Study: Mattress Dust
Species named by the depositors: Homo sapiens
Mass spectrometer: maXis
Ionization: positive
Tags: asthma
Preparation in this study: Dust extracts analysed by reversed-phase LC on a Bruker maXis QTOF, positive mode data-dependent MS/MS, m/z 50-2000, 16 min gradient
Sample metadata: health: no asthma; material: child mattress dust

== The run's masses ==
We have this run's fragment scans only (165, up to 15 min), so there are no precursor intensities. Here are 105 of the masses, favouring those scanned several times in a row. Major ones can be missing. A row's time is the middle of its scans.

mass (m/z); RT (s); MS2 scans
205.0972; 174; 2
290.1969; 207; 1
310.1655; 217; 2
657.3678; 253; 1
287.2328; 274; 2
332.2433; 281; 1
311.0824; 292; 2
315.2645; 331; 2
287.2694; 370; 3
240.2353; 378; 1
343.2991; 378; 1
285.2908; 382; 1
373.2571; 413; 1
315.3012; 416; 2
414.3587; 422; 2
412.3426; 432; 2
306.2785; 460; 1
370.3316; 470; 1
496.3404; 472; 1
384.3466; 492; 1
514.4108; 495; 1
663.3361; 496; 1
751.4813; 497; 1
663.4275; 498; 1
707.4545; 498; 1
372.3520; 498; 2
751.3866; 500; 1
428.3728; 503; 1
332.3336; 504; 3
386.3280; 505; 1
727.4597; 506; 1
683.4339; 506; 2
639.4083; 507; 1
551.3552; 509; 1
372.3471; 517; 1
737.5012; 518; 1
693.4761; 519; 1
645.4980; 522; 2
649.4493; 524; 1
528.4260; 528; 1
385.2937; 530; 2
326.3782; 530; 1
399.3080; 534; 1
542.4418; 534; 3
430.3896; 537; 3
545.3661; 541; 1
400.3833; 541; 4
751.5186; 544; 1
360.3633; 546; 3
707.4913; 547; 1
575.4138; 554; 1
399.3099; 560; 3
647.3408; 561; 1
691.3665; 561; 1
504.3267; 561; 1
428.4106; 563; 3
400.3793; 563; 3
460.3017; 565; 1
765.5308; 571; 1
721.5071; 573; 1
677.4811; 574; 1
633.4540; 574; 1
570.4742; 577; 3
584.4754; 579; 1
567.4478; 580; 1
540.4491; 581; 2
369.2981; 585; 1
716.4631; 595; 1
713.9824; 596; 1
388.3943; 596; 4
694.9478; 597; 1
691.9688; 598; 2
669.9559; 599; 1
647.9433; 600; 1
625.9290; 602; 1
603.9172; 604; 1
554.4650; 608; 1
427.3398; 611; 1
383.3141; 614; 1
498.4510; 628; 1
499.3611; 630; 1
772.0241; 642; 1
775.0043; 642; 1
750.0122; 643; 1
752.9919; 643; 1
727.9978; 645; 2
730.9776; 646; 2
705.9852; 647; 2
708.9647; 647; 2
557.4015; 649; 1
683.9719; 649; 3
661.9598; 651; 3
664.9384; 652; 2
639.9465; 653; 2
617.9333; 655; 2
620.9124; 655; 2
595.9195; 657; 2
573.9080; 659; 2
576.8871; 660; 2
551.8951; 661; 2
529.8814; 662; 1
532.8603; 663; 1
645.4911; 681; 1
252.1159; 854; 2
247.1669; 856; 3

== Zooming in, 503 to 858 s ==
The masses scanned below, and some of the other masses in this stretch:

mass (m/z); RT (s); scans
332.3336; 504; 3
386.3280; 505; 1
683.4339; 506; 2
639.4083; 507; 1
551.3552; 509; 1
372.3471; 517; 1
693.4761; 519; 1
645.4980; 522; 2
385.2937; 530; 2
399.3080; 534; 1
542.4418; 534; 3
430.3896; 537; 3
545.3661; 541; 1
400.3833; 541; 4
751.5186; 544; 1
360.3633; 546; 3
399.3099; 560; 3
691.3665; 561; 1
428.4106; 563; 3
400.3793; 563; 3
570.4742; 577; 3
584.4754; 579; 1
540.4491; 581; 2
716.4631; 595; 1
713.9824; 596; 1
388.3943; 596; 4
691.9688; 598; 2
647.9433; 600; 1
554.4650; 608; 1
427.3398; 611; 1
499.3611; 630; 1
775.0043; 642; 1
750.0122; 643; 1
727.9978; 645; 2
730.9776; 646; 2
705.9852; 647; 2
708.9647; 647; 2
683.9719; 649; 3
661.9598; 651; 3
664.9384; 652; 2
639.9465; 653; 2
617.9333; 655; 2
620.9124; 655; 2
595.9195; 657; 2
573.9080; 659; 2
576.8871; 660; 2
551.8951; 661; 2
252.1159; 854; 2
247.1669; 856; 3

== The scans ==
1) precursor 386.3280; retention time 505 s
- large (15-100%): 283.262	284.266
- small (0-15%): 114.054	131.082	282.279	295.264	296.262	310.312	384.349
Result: Mass differences fit C3H9NO2 to 295.264. Formula candidates: C22H44NO4+, score 0.58. If right, neutral C22H43NO4, [M+H]+. Assuming C22H44NO4+: assigned product ions: 310.312 C20H40NO+, 295.264 C19H35O2+, 283.262 C18H35O2+, 282.279 C18H36NO+, 114.054 C5H8NO2+. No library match.

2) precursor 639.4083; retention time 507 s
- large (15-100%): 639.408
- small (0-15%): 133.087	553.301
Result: [M+Na]+ of C33H60O10, probably Nonoxynol-9, CCCCCCCCCc1ccc(OCCOCCOCCOCCOCCOCCOCCOCCOCCO)cc1.
Annotated peaks:
133.087 C6H13O3+
553.301 C27H46NaO10+ (loss of C6H14)
639.408 precursor
Ranked candidates for C33H60O10 [M+Na]+:
0.80 Nonoxynol-9, CCCCCCCCCc1ccc(OCCOCCOCCOCCOCCOCCOCCOCCOCCO)cc1
0.20 not listed

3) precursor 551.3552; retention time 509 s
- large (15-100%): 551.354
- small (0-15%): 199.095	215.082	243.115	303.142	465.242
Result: Ion formula probably C31H51O8+. This scan alone may not settle the call.
Annotated peaks:
199.095 C10H15O4+
243.115 C19H15+
303.142 C14H23O7+
465.242 C25H37O8+ (loss of C6H14)
551.354 precursor

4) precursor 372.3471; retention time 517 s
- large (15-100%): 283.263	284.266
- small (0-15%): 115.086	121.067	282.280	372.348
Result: Likely formula C22H46NO3 ([M]+, ion C22H46NO3+).
Annotated peaks:
282.280 C18H36NO+ (loss of C4H10O2)
283.263 C18H35O2+ (loss of C4H11NO)
372.348 precursor
Ranked candidates for C22H46NO3 [M]+:
0.49 2-hexadecanoyloxyethyl-(2-hydroxyethyl)-dimethylazanium, CCCCCCCCCCCCCCCC(=O)OCC[N+](C)(C)CCO
0.51 not listed

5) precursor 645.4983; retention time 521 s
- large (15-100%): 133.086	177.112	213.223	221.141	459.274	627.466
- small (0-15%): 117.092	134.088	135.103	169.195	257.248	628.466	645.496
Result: By mass alone: 169.195 C12H25+. Formula candidates: C35H70N2O6P+, score 0.08. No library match.

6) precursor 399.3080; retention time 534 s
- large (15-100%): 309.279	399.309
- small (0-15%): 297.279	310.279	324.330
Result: Tentatively 2-[2-[2-(2-tridecan-7-yloxyethoxy)ethoxy]ethoxy]ethanol, CCCCCCC(CCCCCC)OCCOCCOCCOCCO or a related isomer (C21H44O5, [M+Na]+). Likely class: Organooxygen compounds. This ion alone may not settle the call.
Annotated peaks:
297.279 C19H37O2+
399.309 precursor

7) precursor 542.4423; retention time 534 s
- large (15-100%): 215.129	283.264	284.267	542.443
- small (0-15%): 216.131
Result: Ion formula probably C31H60NO6+.
Annotated peaks:
215.129 C11H19O4+
283.264 C18H35O2+
542.443 precursor
Ranked candidates for C31H60NO6 [M]+:
0.15 CCCCCCCCCCCCCCCC(=O)OCC[N+](C)(C)CCOC(=O)CCCCCCCC(=O)O (in silico)
0.85 not listed

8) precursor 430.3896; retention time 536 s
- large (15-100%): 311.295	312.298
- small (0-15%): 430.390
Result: Tentatively bis(2-hydroxyethyl)-methyl-(2-octadecanoyloxyethyl)azanium, CCCCCCCCCCCCCCCCCC(=O)OCC[N+](C)(CCO)CCO or a related isomer (C25H52NO4, [M]+).
Annotated peaks:
311.295 C20H39O2+
430.390 precursor

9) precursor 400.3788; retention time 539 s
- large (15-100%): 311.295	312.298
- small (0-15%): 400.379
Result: Tentatively 2-hydroxyethyl-dimethyl-(2-octadecanoyloxyethyl)azanium, CCCCCCCCCCCCCCCCCC(=O)OCC[N+](C)(C)CCO or a related isomer (C24H50NO3, [M]+).
Annotated peaks:
311.295 C20H39O2+ (loss of C4H11NO)
400.379 precursor

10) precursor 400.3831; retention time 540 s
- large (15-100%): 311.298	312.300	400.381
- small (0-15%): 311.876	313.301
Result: Composition C24H50NO3+; not identified further. Some main peaks are unassigned, so the spectrum may be mixed.

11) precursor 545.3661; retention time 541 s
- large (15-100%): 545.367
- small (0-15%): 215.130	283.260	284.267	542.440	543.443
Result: Tentatively CCCCCCCCCCCC(=O)OCCOCCOCCOCCOCCOCCOCCOC or a related isomer (C27H54O9, [M+Na]+). Likely class: Fatty Acyls. This ion alone may not settle the call.
Annotated peaks:
215.130 C11H19O4+
283.260 C18H35O2+
545.367 precursor

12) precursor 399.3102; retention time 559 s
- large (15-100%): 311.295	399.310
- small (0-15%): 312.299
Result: Likely formula C21H44O5 ([M+Na]+, ion C21H44NaO5+). This ion alone may not settle the call.
Annotated peaks:
311.295 C20H39O2+
399.310 precursor

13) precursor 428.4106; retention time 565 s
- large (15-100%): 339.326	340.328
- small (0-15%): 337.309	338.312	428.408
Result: Likely formula C26H54NO3 ([M]+, ion C26H54NO3+).
Annotated peaks:
339.326 C22H43O2+ (loss of C4H11NO)
428.408 precursor
Ranked candidates for C26H54NO3 [M]+:
0.17 CCCCCCCCCCCCCCCCCCCC(=O)OCC[N+](C)(C)CCO (in silico)
0.83 not listed

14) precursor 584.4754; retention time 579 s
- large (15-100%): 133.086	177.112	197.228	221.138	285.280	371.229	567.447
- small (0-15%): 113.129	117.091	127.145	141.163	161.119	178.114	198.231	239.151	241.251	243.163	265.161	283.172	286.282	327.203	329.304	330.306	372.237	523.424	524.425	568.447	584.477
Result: Tentatively CCCCCCCCCCCCCCOCCOCCOCCOCCOCCOCCOCCOCCO or a related isomer (C30H62O9, [M+NH4]+). Likely class: Organooxygen compounds.
Annotated peaks:
117.091 C6H13O2+
133.086 C6H13O3+
141.163 C10H21+
161.119 C8H17O3+
177.112 C8H17O4+
197.228 C14H29+
221.138 C10H21O5+
241.251 C16H33O+
285.280 C18H37O2+
327.203 C14H31O8+
371.229 C16H35O9+
523.424 C28H59O8+ (loss of C2H7NO)
567.447 C30H63O9+ (loss of NH3)
568.447 C29H62NO9+ (loss of CH4)
584.477 precursor

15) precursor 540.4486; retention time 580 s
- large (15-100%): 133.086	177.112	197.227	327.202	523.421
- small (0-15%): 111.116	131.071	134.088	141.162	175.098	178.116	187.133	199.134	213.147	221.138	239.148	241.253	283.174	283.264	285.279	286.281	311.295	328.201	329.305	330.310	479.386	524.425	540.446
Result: Likely formula C28H58O8 ([M+NH4]+, ion C28H62NO8+). Likely class: Organooxygen compounds. This scan alone may not settle the call.
Annotated peaks:
111.116 C8H15+
131.071 C6H11O3+
141.162 C10H21+
187.133 C10H19O3+
197.227 C14H29+
199.134 C11H19O3+
213.147 C12H21O3+
239.148 C10H23O6+
241.253 C16H33O+
283.174 C12H27O7+
283.264 C18H35O2+
285.279 C18H37O2+
327.202 C14H31O8+
523.421 C28H59O8+ (loss of NH3)
540.446 precursor
Ranked candidates for C28H58O8 [M+NH4]+:
0.36 CCCCCCCCCCCCCCOCCOCCOCCOCCOCCOCCOCCO
0.64 not listed

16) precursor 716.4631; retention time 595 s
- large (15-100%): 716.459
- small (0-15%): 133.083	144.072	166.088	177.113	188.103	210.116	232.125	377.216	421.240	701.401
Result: Ion formula probably C34H70NO12S+. This scan alone may not settle the call.
Annotated peaks:
177.113 C8H17O4+
210.116 C8H20NO3S+
421.240 C20H37O9+
716.459 precursor

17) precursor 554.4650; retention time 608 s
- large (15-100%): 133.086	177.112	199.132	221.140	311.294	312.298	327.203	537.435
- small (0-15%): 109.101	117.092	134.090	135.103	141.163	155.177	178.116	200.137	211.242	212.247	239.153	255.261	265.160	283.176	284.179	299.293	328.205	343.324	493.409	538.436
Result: Likely formula C29H60O8 ([M+NH4]+, ion C29H64NO8+). Likely class: Organooxygen compounds. This scan alone may not settle the call.
Annotated peaks:
109.101 C8H13+
117.092 C6H13O2+
141.163 C10H21+
199.132 C11H19O3+
211.242 C15H31+
283.176 C12H27O7+
299.293 C19H39O2+
327.203 C14H31O8+
493.409 C27H57O7+ (loss of C2H7NO)
537.435 C29H61O8+ (loss of NH3)
Ranked candidates for C29H60O8 [M+NH4]+:
0.44 CCCCCCCCCCCCCCCOCCOCCOCCOCCOCCOCCOCCO
0.56 not listed

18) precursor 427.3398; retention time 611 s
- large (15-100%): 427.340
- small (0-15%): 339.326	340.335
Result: Tentatively 2-[2-[2-(2-pentadecoxyethoxy)ethoxy]ethoxy]ethanol, CCCCCCCCCCCCCCCOCCOCCOCCOCCO or a related isomer (C23H48O5, [M+Na]+). Likely class: Organooxygen compounds. This ion alone may not settle the call.
Annotated peaks:
339.326 C22H43O2+
427.340 precursor

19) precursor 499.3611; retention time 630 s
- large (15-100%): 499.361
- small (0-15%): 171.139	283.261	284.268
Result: Likely formula C26H52O7 ([M+Na]+, ion C26H52NaO7+). Likely class: Fatty Acyls.
Annotated peaks:
171.139 C10H19O2+
283.261 C18H35O2+
499.361 precursor
Ranked candidates for C26H52O7 [M+Na]+:
0.46 CCCCCCCCCCCCCCCC(=O)OCCOCCOCCOCCOCCO
0.07 CCCCCCCCOCCOCCOCCOCCOCCOC(=O)CCCCCCC
0.47 not listed

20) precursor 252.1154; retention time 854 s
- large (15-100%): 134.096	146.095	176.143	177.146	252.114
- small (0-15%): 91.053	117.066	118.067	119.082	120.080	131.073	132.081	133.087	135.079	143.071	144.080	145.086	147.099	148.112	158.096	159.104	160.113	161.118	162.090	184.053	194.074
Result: Formula candidates: C14H19ClNO+, score 0.24; C12H18N3OS+, score 0.17. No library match.

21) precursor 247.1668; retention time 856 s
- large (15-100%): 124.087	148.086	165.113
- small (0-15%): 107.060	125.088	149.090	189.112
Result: Ion formula probably C12H19N6+.
Annotated peaks:
107.060 C6H7N2+
124.087 C6H10N3+
148.086 C8H10N3+ (loss of C4H9N3)
165.113 C8H13N4+ (loss of C4H6N2)
189.112 C10H13N4+ (loss of C2H6N2)

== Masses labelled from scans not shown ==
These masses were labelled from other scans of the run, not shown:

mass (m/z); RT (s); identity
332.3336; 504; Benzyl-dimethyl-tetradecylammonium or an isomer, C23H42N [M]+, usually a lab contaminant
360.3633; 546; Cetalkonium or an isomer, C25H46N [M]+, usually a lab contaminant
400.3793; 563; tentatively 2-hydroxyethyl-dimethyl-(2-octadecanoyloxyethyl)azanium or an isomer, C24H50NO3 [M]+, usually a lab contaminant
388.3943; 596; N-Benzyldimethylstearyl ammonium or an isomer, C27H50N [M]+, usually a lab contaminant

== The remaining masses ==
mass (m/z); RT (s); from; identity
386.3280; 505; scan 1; not assigned
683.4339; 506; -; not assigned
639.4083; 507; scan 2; likely Nonoxynol-9, C33H60O10 [M+Na]+, usually a lab contaminant
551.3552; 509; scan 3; tentatively C31H51O8+
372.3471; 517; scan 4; probably C22H46NO3 [M]+
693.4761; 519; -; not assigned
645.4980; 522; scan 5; not assigned
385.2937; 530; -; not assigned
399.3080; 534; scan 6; tentatively 2-[2-[2-(2-tridecan-7-yloxyethoxy)ethoxy]ethoxy]ethanol or an isomer, C21H44O5 [M+Na]+, usually a lab contaminant
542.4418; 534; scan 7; tentatively C31H60NO6+
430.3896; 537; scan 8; tentatively bis(2-hydroxyethyl)-methyl-(2-octadecanoyloxyethyl)azanium or an isomer, C25H52NO4 [M]+, usually a lab contaminant
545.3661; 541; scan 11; tentatively CCCCCCCCCCCC(=O)OCCOCCOCCOCCOCCOCCOCCOC or an isomer, C27H54O9 [M+Na]+, usually a lab contaminant
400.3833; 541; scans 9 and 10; tentatively 2-hydroxyethyl-dimethyl-(2-octadecanoyloxyethyl)azanium or an isomer, C24H50NO3 [M]+, usually a lab contaminant
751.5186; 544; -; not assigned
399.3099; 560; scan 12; probably C21H44O5 [M+Na]+
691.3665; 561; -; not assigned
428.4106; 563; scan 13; probably C26H54NO3 [M]+
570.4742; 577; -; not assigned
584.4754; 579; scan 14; tentatively CCCCCCCCCCCCCCOCCOCCOCCOCCOCCOCCOCCOCCO or an isomer, C30H62O9 [M+NH4]+, usually a lab contaminant
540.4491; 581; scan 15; probably C28H58O8 [M+NH4]+
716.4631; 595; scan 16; tentatively C34H70NO12S+
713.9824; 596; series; likely a PEG-type polymer or detergent, in a series 44.026 Da apart in neutral mass
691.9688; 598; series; likely a PEG-type polymer or detergent, in a series 44.026 Da apart in neutral mass
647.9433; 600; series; likely a PEG-type polymer or detergent, in a series 44.026 Da apart in neutral mass
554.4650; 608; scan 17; probably C29H60O8 [M+NH4]+
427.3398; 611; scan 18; tentatively 2-[2-[2-(2-pentadecoxyethoxy)ethoxy]ethoxy]ethanol or an isomer, C23H48O5 [M+Na]+, usually a lab contaminant
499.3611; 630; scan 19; probably C26H52O7 [M+Na]+
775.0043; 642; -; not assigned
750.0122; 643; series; likely a PEG-type polymer or detergent, in a series 44.026 Da apart in neutral mass
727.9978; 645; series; likely a PEG-type polymer or detergent, in a series 44.026 Da apart in neutral mass
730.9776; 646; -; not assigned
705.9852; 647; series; likely a PEG-type polymer or detergent, in a series 44.026 Da apart in neutral mass
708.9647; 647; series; likely a PEG-type polymer or detergent, in a series 44.026 Da apart in neutral mass
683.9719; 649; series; likely a PEG-type polymer or detergent, in a series 44.026 Da apart in neutral mass
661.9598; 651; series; likely a PEG-type polymer or detergent, in a series 44.026 Da apart in neutral mass
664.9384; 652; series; likely a PEG-type polymer or detergent, in a series 44.026 Da apart in neutral mass
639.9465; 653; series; likely a PEG-type polymer or detergent, in a series 44.026 Da apart in neutral mass
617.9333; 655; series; likely a PEG-type polymer or detergent, in a series 44.026 Da apart in neutral mass
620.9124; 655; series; likely a PEG-type polymer or detergent, in a series 44.026 Da apart in neutral mass
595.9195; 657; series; likely a PEG-type polymer or detergent, in a series 44.026 Da apart in neutral mass
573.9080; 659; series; likely a PEG-type polymer or detergent, in a series 44.026 Da apart in neutral mass
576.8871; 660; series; likely a PEG-type polymer or detergent, in a series 44.026 Da apart in neutral mass
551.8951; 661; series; likely a PEG-type polymer or detergent, in a series 44.026 Da apart in neutral mass
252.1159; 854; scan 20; not assigned
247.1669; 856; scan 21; tentatively C12H19N6+